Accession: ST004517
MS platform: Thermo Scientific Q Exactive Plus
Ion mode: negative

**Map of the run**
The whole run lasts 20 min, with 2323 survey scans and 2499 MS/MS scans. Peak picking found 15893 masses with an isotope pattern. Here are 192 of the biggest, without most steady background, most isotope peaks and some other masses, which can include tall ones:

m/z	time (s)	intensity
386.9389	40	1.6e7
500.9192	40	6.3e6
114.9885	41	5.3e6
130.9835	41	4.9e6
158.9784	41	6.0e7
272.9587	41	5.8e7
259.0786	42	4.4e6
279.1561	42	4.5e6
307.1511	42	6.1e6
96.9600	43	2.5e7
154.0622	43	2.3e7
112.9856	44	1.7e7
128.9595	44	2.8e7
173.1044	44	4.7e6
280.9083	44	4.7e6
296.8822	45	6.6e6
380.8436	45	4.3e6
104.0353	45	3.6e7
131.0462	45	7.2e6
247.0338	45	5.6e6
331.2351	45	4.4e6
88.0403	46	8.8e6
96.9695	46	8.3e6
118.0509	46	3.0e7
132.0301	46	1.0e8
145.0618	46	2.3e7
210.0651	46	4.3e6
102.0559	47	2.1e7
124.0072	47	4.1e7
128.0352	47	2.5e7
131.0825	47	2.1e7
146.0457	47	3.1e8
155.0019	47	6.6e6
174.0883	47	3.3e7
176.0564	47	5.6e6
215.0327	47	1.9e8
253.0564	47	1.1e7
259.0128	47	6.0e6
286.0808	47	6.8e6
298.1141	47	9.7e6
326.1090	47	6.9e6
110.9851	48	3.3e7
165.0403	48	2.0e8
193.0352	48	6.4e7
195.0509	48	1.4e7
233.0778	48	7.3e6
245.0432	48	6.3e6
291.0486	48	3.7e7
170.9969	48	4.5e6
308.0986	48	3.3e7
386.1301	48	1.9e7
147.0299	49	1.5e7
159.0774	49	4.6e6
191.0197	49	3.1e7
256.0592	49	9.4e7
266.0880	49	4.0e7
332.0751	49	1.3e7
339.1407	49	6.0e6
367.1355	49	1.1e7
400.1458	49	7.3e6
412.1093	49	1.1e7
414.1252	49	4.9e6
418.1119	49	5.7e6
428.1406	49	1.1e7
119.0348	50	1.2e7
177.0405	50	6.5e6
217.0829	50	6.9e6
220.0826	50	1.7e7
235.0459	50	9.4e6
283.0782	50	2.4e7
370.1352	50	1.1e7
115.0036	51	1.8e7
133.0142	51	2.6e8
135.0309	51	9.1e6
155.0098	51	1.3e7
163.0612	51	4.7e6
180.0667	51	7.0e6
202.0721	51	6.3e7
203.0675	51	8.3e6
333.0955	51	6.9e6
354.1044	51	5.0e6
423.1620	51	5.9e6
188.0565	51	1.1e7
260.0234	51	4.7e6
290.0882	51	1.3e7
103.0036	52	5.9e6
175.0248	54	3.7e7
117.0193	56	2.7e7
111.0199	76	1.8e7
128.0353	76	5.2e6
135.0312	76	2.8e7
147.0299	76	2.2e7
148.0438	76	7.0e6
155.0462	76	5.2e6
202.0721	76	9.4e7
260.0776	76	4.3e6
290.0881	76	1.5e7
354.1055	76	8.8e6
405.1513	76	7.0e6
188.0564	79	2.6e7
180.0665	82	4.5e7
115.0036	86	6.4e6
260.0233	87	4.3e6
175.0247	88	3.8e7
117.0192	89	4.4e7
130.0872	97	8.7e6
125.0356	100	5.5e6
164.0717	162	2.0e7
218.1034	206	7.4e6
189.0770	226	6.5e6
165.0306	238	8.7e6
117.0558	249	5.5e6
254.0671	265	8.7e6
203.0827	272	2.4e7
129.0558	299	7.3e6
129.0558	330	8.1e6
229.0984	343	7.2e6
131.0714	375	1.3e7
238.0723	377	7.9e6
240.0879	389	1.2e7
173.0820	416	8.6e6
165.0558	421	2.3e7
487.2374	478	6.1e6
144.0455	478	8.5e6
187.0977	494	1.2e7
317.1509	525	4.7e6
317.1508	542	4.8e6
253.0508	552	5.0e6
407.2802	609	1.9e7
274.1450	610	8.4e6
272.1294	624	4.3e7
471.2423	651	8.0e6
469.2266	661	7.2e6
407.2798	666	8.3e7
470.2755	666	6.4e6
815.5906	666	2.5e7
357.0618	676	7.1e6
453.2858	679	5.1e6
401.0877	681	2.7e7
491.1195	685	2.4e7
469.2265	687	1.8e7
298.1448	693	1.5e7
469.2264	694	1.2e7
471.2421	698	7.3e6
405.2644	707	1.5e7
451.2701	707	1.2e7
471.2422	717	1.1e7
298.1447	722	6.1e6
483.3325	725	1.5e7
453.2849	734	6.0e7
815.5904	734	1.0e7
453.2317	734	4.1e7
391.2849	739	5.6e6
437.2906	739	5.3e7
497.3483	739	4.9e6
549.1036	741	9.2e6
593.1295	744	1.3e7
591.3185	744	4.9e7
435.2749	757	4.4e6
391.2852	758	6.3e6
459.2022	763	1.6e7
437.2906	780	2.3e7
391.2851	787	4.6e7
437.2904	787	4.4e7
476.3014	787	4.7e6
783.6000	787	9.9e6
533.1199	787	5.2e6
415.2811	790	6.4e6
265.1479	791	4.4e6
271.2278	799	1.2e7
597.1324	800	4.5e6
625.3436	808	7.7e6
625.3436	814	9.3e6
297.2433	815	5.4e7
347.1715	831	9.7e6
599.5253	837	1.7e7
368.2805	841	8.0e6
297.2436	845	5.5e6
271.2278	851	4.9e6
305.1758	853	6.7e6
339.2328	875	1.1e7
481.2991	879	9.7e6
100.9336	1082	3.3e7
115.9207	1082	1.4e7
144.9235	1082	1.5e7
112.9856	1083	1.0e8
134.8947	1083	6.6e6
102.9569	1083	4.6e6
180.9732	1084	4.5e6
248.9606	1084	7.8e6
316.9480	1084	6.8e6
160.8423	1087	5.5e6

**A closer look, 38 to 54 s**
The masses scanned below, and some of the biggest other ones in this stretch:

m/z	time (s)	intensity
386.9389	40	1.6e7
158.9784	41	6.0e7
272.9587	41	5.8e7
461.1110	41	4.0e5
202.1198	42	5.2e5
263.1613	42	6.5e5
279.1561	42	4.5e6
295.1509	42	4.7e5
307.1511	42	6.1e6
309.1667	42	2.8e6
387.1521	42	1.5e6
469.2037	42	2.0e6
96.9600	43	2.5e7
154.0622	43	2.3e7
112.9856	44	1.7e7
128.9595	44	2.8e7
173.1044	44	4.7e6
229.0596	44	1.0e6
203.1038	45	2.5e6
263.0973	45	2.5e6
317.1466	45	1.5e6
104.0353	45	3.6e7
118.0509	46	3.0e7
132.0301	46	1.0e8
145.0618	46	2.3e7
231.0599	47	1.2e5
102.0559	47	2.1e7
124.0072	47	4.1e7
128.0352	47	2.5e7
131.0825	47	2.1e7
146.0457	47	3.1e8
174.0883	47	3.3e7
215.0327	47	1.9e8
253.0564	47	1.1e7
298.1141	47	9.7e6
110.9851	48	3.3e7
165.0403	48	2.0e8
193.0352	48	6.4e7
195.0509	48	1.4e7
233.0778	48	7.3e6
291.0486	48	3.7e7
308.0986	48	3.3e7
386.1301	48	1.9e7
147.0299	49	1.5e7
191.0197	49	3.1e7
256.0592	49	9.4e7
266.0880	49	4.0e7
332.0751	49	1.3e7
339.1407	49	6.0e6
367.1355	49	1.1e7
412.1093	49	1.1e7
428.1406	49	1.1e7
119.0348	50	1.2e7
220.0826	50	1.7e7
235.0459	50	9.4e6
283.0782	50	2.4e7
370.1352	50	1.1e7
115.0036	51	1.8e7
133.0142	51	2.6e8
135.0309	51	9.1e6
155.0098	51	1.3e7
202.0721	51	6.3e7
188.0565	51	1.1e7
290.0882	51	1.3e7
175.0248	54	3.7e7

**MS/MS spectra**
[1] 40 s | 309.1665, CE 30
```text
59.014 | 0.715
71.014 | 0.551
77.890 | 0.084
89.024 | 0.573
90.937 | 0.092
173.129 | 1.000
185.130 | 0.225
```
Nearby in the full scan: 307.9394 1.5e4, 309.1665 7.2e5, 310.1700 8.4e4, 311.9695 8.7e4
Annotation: The ion is C12H25N2O7-. (p = 0.98). Class: Organooxygen compounds.
Peak assignments: m/z 59.014 C2H3O2-; m/z 71.014 C3H3O2-; m/z 89.024 C3H5O3-; m/z 173.129 C8H17N2O2-; m/z 185.130 C9H17N2O2-

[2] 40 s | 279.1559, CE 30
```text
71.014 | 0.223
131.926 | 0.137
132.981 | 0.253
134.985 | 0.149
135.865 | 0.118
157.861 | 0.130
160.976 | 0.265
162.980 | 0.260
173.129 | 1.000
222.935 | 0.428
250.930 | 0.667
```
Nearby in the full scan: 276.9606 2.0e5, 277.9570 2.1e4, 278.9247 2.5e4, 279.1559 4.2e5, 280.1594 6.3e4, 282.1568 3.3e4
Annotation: The ion is C11H23N2O6-. This ion alone may not settle the call. Much of the strong signal is not assigned to this ion.

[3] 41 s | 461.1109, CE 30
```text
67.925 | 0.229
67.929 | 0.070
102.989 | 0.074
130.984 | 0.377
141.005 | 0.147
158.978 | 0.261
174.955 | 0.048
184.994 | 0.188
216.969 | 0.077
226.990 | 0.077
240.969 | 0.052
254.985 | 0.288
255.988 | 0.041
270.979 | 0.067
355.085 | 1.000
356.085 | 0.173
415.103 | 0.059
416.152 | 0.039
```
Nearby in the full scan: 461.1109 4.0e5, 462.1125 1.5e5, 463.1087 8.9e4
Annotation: No confident formula. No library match.

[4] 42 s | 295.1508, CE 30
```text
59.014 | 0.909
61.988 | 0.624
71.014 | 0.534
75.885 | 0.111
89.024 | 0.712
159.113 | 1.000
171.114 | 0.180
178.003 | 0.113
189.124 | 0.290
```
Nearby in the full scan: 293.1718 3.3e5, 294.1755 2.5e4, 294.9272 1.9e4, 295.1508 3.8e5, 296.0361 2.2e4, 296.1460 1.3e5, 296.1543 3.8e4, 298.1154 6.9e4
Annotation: Precursor ion composition C11H23N2O7-; no structure assigned.
Peak assignments: m/z 59.014 C2H3O2-; m/z 71.014 C3H3O2-; m/z 89.024 C3H5O3-; m/z 159.113 C7H15N2O2-; m/z 171.114 C8H15N2O2-; m/z 189.124 C8H17N2O3-

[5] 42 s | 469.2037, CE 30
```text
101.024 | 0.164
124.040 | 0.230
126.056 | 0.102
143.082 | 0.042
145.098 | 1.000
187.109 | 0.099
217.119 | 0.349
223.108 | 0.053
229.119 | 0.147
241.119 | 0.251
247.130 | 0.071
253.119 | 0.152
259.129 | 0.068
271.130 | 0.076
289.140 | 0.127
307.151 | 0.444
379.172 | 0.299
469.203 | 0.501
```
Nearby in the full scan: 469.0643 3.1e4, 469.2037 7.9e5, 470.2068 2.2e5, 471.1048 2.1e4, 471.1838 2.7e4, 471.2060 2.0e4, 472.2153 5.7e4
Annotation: The ion is C18H33N2O12-. (p = 0.99).
Peak assignments: m/z 101.024 C4H5O3-; m/z 124.040 C6H6NO2-; m/z 126.056 C6H8NO2-; m/z 143.082 C6H11N2O2-; m/z 145.098 C6H13N2O2-; m/z 187.109 C8H15N2O3-; m/z 217.119 C9H17N2O4-; m/z 223.108 C11H15N2O3-; m/z 229.119 C10H17N2O4-; m/z 241.119 C11H17N2O4-; m/z 247.130 C10H19N2O5-; m/z 253.119 C12H17N2O4-; m/z 259.129 C11H19N2O5-; m/z 271.130 C12H19N2O5-; m/z 289.140 C12H21N2O6-; m/z 307.151 C12H23N2O7-; m/z 379.172 C15H27N2O9-; m/z 469.203 C18H33N2O12- precursor

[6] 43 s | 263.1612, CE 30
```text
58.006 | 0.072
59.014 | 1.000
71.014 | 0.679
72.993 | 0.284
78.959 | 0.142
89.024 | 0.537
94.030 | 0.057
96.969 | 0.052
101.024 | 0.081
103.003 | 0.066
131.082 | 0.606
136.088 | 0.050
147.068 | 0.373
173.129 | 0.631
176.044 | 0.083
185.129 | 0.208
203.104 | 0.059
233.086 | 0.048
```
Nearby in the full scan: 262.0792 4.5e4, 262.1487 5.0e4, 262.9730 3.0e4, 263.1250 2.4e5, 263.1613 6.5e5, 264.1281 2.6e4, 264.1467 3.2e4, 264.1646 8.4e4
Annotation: Best ion formula, uncertain: C11H23N2O5-. (p = 0.82).
Peak assignments: m/z 59.014 C2H3O2-; m/z 71.014 C3H3O2-; m/z 72.993 C2HO3-; m/z 89.024 C3H5O3-; m/z 94.030 C5H4NO-; m/z 101.024 C4H5O3-; m/z 103.003 C3H3O4-; m/z 131.082 C5H11N2O2-; m/z 173.129 C8H17N2O2-; m/z 185.129 C9H17N2O2-; m/z 203.104 C8H15N2O4-

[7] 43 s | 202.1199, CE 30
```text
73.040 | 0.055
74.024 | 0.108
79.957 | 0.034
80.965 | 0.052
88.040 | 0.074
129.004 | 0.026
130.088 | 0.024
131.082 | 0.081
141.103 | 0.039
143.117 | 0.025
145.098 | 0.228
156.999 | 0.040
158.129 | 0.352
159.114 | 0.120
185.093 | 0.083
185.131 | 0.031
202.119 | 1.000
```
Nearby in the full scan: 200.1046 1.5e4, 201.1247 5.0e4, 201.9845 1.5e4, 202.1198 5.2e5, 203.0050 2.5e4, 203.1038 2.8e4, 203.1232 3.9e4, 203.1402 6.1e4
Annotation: The ion is C8H16N3O3-. (p = 1.00). Class: Carboxylic acids and derivatives.
Peak assignments: m/z 73.040 C2H5N2O-; m/z 74.024 C2H4NO2-; m/z 88.040 C3H6NO2-; m/z 130.088 C6H12NO2-; m/z 131.082 C5H11N2O2-; m/z 141.103 C7H13N2O-; m/z 145.098 C6H13N2O2-; m/z 158.129 C7H16N3O-; m/z 159.114 C7H15N2O2-; m/z 185.093 C8H13N2O3-; m/z 202.119 C8H16N3O3- precursor

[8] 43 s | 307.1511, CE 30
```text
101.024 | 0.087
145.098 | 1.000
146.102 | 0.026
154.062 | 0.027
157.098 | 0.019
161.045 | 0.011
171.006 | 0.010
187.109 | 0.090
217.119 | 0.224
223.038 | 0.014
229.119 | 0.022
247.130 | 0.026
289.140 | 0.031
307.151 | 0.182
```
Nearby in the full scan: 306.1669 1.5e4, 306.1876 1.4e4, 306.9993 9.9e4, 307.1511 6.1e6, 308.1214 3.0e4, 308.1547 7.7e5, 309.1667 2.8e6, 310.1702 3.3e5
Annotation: The ion is C12H23N2O7-. (p = 1.00). Class: Carboxylic acids and derivatives.
Peak assignments: m/z 101.024 C4H5O3-; m/z 145.098 C6H13N2O2-; m/z 187.109 C8H15N2O3-; m/z 217.119 C9H17N2O4-; m/z 307.151 C12H23N2O7- precursor

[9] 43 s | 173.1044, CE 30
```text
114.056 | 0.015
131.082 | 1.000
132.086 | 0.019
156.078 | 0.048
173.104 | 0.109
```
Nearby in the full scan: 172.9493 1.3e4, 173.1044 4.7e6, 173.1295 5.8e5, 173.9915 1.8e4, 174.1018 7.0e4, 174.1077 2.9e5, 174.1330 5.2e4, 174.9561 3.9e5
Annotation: C6H14N4O2, seen as [M-H]-; assigned to Arginine, NC(N)=NCCCC(N)C(=O)O. (p = 0.92). Class: Carboxylic acids and derivatives.
Peak assignments: m/z 131.082 C5H11N2O2-; m/z 156.078 C6H10N3O2-; m/z 173.104 C6H13N4O2- precursor
Chance of each structure for C6H14N4O2 [M-H]-: Arginine, NC(N)=NCCCC(N)C(=O)O 0.92; none of these 0.08

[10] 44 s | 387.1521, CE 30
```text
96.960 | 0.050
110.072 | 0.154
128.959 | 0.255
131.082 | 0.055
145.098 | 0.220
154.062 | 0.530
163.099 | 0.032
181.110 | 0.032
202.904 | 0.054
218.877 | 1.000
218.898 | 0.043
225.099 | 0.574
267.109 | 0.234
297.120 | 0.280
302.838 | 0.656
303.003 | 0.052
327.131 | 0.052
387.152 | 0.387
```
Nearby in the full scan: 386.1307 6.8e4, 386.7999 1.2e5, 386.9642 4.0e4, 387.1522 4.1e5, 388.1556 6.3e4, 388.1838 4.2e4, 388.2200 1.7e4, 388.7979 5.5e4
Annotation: C15H23N4O8-; most likely C15H24N4O8 as [M-H]-. No structure assigned. This scan alone may not settle the call. (p = 0.82).
Peak assignments: m/z 110.072 C5H8N3-; m/z 131.082 C5H11N2O2-; m/z 145.098 C6H13N2O2-; m/z 154.062 C6H8N3O2-; m/z 225.099 C9H13N4O3-; m/z 267.109 C11H15N4O4-; m/z 297.120 C12H17N4O5-; m/z 327.131 C13H19N4O6-; m/z 387.152 C15H23N4O8- precursor
Chance of each structure for C15H24N4O8 [M-H]-: CC(NCC(=O)C(O)C(O)C(O)CO)C(=O)NC(Cc1cnc[nH]1)C(=O)O (in silico) 0.09; Cn1cnc(CC(NC(=O)CNCC(=O)C(O)C(O)C(O)CO)C(=O)O)c1 (in silico) 0.03; none of these 0.88

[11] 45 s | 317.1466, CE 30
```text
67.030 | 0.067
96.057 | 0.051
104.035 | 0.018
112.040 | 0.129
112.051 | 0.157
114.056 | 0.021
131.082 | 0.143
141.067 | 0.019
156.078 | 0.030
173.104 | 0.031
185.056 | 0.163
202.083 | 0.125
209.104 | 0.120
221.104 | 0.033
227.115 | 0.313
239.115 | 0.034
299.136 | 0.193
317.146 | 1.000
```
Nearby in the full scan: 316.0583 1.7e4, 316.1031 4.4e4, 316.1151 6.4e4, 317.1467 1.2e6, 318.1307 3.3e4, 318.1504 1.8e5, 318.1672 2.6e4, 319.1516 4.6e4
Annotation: The ion is C12H21N4O6-. (p = 0.99).
Peak assignments: m/z 67.030 C3H3N2-; m/z 96.057 C4H6N3-; m/z 104.035 C3H6NO3-; m/z 112.040 C5H6NO2-; m/z 112.051 C4H6N3O-; m/z 131.082 C5H11N2O2-; m/z 141.067 C6H9N2O2-; m/z 156.078 C6H10N3O2-; m/z 173.104 C6H13N4O2-; m/z 185.056 C7H9N2O4-; m/z 202.083 C7H12N3O4-; m/z 209.104 C9H13N4O2-; m/z 227.115 C9H15N4O3-; m/z 239.115 C10H15N4O3-; m/z 299.136 C12H19N4O5-; m/z 317.146 C12H21N4O6- precursor

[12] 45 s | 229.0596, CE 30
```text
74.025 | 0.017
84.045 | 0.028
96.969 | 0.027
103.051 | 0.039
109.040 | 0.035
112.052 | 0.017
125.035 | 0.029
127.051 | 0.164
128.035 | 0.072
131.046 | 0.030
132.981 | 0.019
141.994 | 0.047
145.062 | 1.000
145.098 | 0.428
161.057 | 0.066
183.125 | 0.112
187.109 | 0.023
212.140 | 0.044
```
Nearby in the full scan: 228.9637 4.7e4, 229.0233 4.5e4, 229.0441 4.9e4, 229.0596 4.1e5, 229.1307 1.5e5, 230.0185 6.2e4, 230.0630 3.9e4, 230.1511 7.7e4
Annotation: No confident formula. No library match.

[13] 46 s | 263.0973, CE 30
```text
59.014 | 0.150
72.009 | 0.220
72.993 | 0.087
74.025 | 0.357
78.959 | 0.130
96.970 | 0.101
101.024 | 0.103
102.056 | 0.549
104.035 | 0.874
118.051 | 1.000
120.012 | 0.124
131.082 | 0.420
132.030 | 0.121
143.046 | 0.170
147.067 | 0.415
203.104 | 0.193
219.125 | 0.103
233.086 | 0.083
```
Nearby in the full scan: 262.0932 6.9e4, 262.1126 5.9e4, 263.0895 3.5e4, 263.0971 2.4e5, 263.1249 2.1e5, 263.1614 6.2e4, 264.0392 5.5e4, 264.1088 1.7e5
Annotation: The ion is C12H15N4OS-. This scan alone may not settle the call. Much of the strong signal is not assigned to this ion. The spectrum may be mixed.

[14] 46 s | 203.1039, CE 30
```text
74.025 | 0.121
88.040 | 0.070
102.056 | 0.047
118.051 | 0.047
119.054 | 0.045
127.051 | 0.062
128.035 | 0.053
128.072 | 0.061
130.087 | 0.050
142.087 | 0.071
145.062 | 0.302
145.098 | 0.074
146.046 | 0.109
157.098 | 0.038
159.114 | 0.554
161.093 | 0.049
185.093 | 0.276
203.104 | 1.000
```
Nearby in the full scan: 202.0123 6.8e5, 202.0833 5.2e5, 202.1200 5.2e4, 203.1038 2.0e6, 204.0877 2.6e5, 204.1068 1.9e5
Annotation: The ion is C8H15N2O4-. (p = 1.00). Class: Carboxylic acids and derivatives.
Peak assignments: m/z 74.025 C2H4NO2-; m/z 88.040 C3H6NO2-; m/z 102.056 C4H8NO2-; m/z 118.051 C4H8NO3-; m/z 127.051 C5H7N2O2-; m/z 128.035 C5H6NO3-; m/z 128.072 C6H10NO2-; m/z 130.087 C6H12NO2-; m/z 142.087 C7H12NO2-; m/z 145.062 C5H9N2O3-; m/z 145.098 C6H13N2O2-; m/z 146.046 C5H8NO4-; m/z 157.098 C7H13N2O2-; m/z 159.114 C7H15N2O2-; m/z 161.093 C6H13N2O3-; m/z 185.093 C8H13N2O3-; m/z 203.104 C8H15N2O4- precursor

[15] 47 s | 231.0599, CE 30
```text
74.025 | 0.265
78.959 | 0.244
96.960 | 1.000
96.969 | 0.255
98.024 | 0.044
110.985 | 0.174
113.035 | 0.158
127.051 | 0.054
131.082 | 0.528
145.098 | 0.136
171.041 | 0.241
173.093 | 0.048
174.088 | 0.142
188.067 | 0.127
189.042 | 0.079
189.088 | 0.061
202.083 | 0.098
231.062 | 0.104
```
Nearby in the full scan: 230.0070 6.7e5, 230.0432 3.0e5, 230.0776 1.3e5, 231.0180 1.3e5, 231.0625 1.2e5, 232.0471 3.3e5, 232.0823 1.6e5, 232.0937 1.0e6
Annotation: No confident formula. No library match. The spectrum may be mixed.

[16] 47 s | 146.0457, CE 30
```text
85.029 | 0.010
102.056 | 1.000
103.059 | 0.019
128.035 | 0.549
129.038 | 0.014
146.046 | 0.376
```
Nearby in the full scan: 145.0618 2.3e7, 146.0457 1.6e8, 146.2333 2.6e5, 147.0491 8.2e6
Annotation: The ion is C5H8NO4-. (p = 1.00). Class: Carboxylic acids and derivatives.
Peak assignments: m/z 102.056 C4H8NO2-; m/z 128.035 C5H6NO3-; m/z 146.046 C5H8NO4- precursor

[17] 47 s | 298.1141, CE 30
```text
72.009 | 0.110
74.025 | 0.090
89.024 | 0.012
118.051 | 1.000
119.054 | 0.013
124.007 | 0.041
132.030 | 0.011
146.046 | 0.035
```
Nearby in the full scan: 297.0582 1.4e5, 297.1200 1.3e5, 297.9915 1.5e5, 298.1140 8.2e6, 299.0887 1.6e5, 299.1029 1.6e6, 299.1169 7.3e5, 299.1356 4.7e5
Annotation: The ion is C10H20NO9-. (p = 0.99).
Peak assignments: m/z 72.009 C2H2NO2-; m/z 74.025 C2H4NO2-; m/z 118.051 C4H8NO3-

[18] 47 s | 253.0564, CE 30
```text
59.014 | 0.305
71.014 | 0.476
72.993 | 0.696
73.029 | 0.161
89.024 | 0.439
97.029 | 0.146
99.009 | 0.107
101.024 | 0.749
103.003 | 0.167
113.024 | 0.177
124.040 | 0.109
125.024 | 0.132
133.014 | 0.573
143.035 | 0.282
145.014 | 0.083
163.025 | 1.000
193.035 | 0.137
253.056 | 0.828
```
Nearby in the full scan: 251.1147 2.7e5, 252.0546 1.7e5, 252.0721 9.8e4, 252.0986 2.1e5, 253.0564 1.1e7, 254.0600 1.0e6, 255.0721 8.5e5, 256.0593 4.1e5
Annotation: The ion is C8H13O9-. (p = 1.00).
Peak assignments: m/z 59.014 C2H3O2-; m/z 71.014 C3H3O2-; m/z 72.993 C2HO3-; m/z 73.029 C3H5O2-; m/z 89.024 C3H5O3-; m/z 97.029 C5H5O2-; m/z 99.009 C4H3O3-; m/z 101.024 C4H5O3-; m/z 103.003 C3H3O4-; m/z 113.024 C5H5O3-; m/z 125.024 C6H5O3-; m/z 133.014 C4H5O5-; m/z 143.035 C6H7O4-; m/z 145.014 C5H5O5-; m/z 163.025 C5H7O6-; m/z 193.035 C6H9O7-; m/z 253.056 C8H13O9- precursor

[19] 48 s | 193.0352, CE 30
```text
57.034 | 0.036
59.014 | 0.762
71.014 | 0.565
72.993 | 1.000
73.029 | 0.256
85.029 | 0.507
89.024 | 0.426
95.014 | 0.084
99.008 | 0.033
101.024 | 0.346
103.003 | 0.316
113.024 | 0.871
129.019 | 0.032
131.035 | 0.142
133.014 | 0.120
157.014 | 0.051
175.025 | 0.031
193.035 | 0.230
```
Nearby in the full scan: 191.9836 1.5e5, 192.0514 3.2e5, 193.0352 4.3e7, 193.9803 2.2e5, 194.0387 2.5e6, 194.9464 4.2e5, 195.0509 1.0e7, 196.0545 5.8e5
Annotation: The ion is C6H9O7-. (p = 1.00). Class: Organooxygen compounds.
Peak assignments: m/z 59.014 C2H3O2-; m/z 71.014 C3H3O2-; m/z 72.993 C2HO3-; m/z 73.029 C3H5O2-; m/z 85.029 C4H5O2-; m/z 89.024 C3H5O3-; m/z 95.014 C5H3O2-; m/z 101.024 C4H5O3-; m/z 103.003 C3H3O4-; m/z 113.024 C5H5O3-; m/z 131.035 C5H7O4-; m/z 133.014 C4H5O5-; m/z 157.014 C6H5O5-; m/z 193.035 C6H9O7- precursor

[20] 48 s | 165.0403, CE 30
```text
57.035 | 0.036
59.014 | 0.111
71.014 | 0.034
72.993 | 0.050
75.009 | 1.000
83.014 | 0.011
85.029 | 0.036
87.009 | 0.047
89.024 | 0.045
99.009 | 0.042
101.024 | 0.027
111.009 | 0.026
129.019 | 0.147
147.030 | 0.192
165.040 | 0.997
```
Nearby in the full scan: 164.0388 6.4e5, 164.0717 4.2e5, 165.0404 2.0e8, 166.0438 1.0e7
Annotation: The ion is C5H9O6-. (p = 1.00). Class: Organooxygen compounds.
Peak assignments: m/z 59.014 C2H3O2-; m/z 72.993 C2HO3-; m/z 75.009 C2H3O3-; m/z 87.009 C3H3O3-; m/z 89.024 C3H5O3-; m/z 99.009 C4H3O3-; m/z 129.019 C5H5O4-; m/z 147.030 C5H7O5-; m/z 165.040 C5H9O6- precursor

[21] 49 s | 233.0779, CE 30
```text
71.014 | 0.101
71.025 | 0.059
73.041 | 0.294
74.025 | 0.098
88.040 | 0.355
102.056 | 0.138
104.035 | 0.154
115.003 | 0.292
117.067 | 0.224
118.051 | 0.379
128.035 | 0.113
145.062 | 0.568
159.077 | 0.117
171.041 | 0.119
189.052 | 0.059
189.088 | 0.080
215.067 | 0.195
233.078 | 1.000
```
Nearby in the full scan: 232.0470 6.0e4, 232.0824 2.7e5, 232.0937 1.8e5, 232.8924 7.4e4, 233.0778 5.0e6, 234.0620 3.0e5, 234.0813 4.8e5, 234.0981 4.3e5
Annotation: Tentatively Thr-Asp, CC(O)C(N)C(=O)NC(CC(=O)O)C(=O)O or a related isomer (C8H14N2O6, [M-H]-). (p = 0.50). Class: Carboxylic acids and derivatives.
Peak assignments: m/z 71.014 C3H3O2-; m/z 71.025 C2H3N2O-; m/z 73.041 C2H5N2O-; m/z 74.025 C2H4NO2-; m/z 88.040 C3H6NO2-; m/z 102.056 C4H8NO2-; m/z 104.035 C3H6NO3-; m/z 115.003 C4H3O4-; m/z 117.067 C4H9N2O2-; m/z 118.051 C4H8NO3-; m/z 128.035 C5H6NO3-; m/z 145.062 C5H9N2O3-; m/z 159.077 C6H11N2O3-; m/z 171.041 C6H7N2O4-; m/z 189.052 C6H9N2O5-; m/z 189.088 C7H13N2O4-; m/z 215.067 C8H11N2O5-; m/z 233.078 C8H13N2O6- precursor

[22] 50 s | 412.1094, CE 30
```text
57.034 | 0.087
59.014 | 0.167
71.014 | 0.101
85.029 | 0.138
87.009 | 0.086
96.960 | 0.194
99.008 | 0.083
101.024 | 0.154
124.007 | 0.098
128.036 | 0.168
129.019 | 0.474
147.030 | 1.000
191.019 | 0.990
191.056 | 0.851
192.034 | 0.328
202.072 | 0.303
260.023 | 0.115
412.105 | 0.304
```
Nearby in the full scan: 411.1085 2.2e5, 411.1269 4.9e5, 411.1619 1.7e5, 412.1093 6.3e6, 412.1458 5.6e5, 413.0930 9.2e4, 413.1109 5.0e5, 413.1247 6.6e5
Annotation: Best ion formula, uncertain: C12H21F3NO11-. This ion alone may not settle the call. (p = 0.65).
Peak assignments: m/z 57.034 C3H5O-; m/z 59.014 C2H3O2-; m/z 71.014 C3H3O2-; m/z 85.029 C4H5O2-; m/z 87.009 C3H3O3-; m/z 99.008 C4H3O3-; m/z 101.024 C4H5O3-; m/z 129.019 C5H5O4-; m/z 147.030 C5H7O5-; m/z 191.019 C6H7O7-; m/z 191.056 C7H11O6-; m/z 202.072 C8H12NO5-; m/z 412.105 C12H21F3NO11- precursor

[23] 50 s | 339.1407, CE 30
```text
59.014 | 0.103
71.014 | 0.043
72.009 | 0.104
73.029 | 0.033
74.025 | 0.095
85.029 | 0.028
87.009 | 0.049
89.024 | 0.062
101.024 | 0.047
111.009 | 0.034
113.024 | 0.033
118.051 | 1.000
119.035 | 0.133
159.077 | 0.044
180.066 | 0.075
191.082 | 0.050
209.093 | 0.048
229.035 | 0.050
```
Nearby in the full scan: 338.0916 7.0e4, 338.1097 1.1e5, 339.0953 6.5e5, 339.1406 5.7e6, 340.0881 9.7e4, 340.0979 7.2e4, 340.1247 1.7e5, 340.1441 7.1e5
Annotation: Best ion formula, uncertain: C12H23N2O9-. This scan alone may not settle the call. (p = 0.73).
Peak assignments: m/z 59.014 C2H3O2-; m/z 71.014 C3H3O2-; m/z 72.009 C2H2NO2-; m/z 74.025 C2H4NO2-; m/z 87.009 C3H3O3-; m/z 89.024 C3H5O3-; m/z 101.024 C4H5O3-; m/z 118.051 C4H8NO3-; m/z 119.035 C4H7O4-; m/z 159.077 C6H11N2O3-; m/z 180.066 C9H10NO3-; m/z 191.082 C10H11N2O2-; m/z 209.093 C10H13N2O3-; m/z 229.035 C9H9O7-

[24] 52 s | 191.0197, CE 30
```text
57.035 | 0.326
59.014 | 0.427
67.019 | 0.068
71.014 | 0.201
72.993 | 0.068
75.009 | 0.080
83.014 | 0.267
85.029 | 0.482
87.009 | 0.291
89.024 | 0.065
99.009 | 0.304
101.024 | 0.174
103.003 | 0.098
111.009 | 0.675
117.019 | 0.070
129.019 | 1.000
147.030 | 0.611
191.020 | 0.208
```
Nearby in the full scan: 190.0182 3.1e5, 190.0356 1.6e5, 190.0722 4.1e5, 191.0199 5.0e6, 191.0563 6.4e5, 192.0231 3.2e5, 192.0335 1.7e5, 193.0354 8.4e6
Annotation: Level 3: related to the [M-H-H2O]- ion of Gluconic acid, O=C(O)C(O)C(O)C(O)C(O)CO, with +O -H2 (+13.9793 Da). That gives C6H7O7-. The formula is firmer than the structure.
Peak assignments: m/z 57.035 C3H5O-; m/z 59.014 C2H3O2-; m/z 71.014 C3H3O2-; m/z 72.993 C2HO3-; m/z 75.009 C2H3O3-; m/z 83.014 C4H3O2-; m/z 85.029 C4H5O2-; m/z 87.009 C3H3O3-; m/z 89.024 C3H5O3-; m/z 99.009 C4H3O3-; m/z 101.024 C4H5O3-; m/z 103.003 C3H3O4-; m/z 111.009 C5H3O3-; m/z 117.019 C4H5O4-; m/z 129.019 C5H5O4-; m/z 191.020 C6H7O7- precursor

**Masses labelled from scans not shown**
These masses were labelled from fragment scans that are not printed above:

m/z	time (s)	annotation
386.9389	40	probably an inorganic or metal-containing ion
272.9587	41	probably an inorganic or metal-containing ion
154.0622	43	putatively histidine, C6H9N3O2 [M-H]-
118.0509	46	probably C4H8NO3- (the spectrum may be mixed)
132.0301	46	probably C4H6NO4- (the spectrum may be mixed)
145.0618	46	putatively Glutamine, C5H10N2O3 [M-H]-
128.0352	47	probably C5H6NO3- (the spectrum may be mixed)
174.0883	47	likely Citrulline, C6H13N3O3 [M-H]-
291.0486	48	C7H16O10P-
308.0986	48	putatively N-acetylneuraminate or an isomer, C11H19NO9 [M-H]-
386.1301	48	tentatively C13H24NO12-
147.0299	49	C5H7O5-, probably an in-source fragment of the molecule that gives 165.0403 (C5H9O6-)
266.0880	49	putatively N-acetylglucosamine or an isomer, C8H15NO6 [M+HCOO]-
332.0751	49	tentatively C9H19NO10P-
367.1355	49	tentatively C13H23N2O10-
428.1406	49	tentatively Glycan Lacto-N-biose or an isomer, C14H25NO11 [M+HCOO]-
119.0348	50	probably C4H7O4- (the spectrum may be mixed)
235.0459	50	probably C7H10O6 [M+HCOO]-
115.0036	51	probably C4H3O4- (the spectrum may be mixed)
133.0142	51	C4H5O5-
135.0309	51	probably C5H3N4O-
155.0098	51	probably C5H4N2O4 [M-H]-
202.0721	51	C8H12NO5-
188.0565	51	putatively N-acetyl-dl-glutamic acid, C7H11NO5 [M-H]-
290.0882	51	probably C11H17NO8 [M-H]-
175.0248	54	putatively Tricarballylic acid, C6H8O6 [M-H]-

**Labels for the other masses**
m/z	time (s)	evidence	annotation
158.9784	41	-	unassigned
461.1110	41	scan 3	unassigned
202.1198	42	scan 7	C8H16N3O3-
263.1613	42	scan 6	tentatively C11H23N2O5-
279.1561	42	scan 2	probably C11H23N2O6- (the spectrum may be mixed)
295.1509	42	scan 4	C11H23N2O7-
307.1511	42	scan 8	C12H23N2O7-
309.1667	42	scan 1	C12H25N2O7-
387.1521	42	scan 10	probably C15H24N4O8 [M-H]-
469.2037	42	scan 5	C18H33N2O12-
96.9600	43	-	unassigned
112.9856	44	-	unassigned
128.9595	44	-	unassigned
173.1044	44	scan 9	Arginine, C6H14N4O2 [M-H]-
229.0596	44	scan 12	unassigned
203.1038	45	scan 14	C8H15N2O4-
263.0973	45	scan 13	probably C12H15N4OS- (the spectrum may be mixed)
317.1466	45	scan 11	C12H21N4O6-
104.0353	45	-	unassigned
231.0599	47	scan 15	unassigned
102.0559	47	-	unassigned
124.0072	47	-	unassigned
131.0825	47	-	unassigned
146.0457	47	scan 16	C5H8NO4-
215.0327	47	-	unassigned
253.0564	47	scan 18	C8H13O9-
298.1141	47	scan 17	C10H20NO9-
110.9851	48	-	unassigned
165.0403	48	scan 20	C5H9O6-
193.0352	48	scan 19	C6H9O7-
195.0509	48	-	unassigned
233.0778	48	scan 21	tentatively Thr-Asp or an isomer, C8H14N2O6 [M-H]-
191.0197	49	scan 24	C6H7O7-
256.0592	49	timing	probably [M+Cl]- of the molecule that gives 266.0880 (putatively N-acetylglucosamine or an isomer)
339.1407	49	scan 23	tentatively C12H23N2O9-
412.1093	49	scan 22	tentatively C12H21F3NO11-
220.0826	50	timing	probably [M-H]- of the molecule that gives 266.0880 (putatively N-acetylglucosamine or an isomer)
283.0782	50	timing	probably [M+NO3]- of the molecule that gives 266.0880 (putatively N-acetylglucosamine or an isomer)
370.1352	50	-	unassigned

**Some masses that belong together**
- At 49 s, 4 masses probably come from one molecule, putatively N-acetylglucosamine or an isomer (C8H15NO6): 266.0880 [M+HCOO]-, 220.0826 [M-H]-, 256.0592 [M+Cl]- and 283.0782 [M+NO3]-.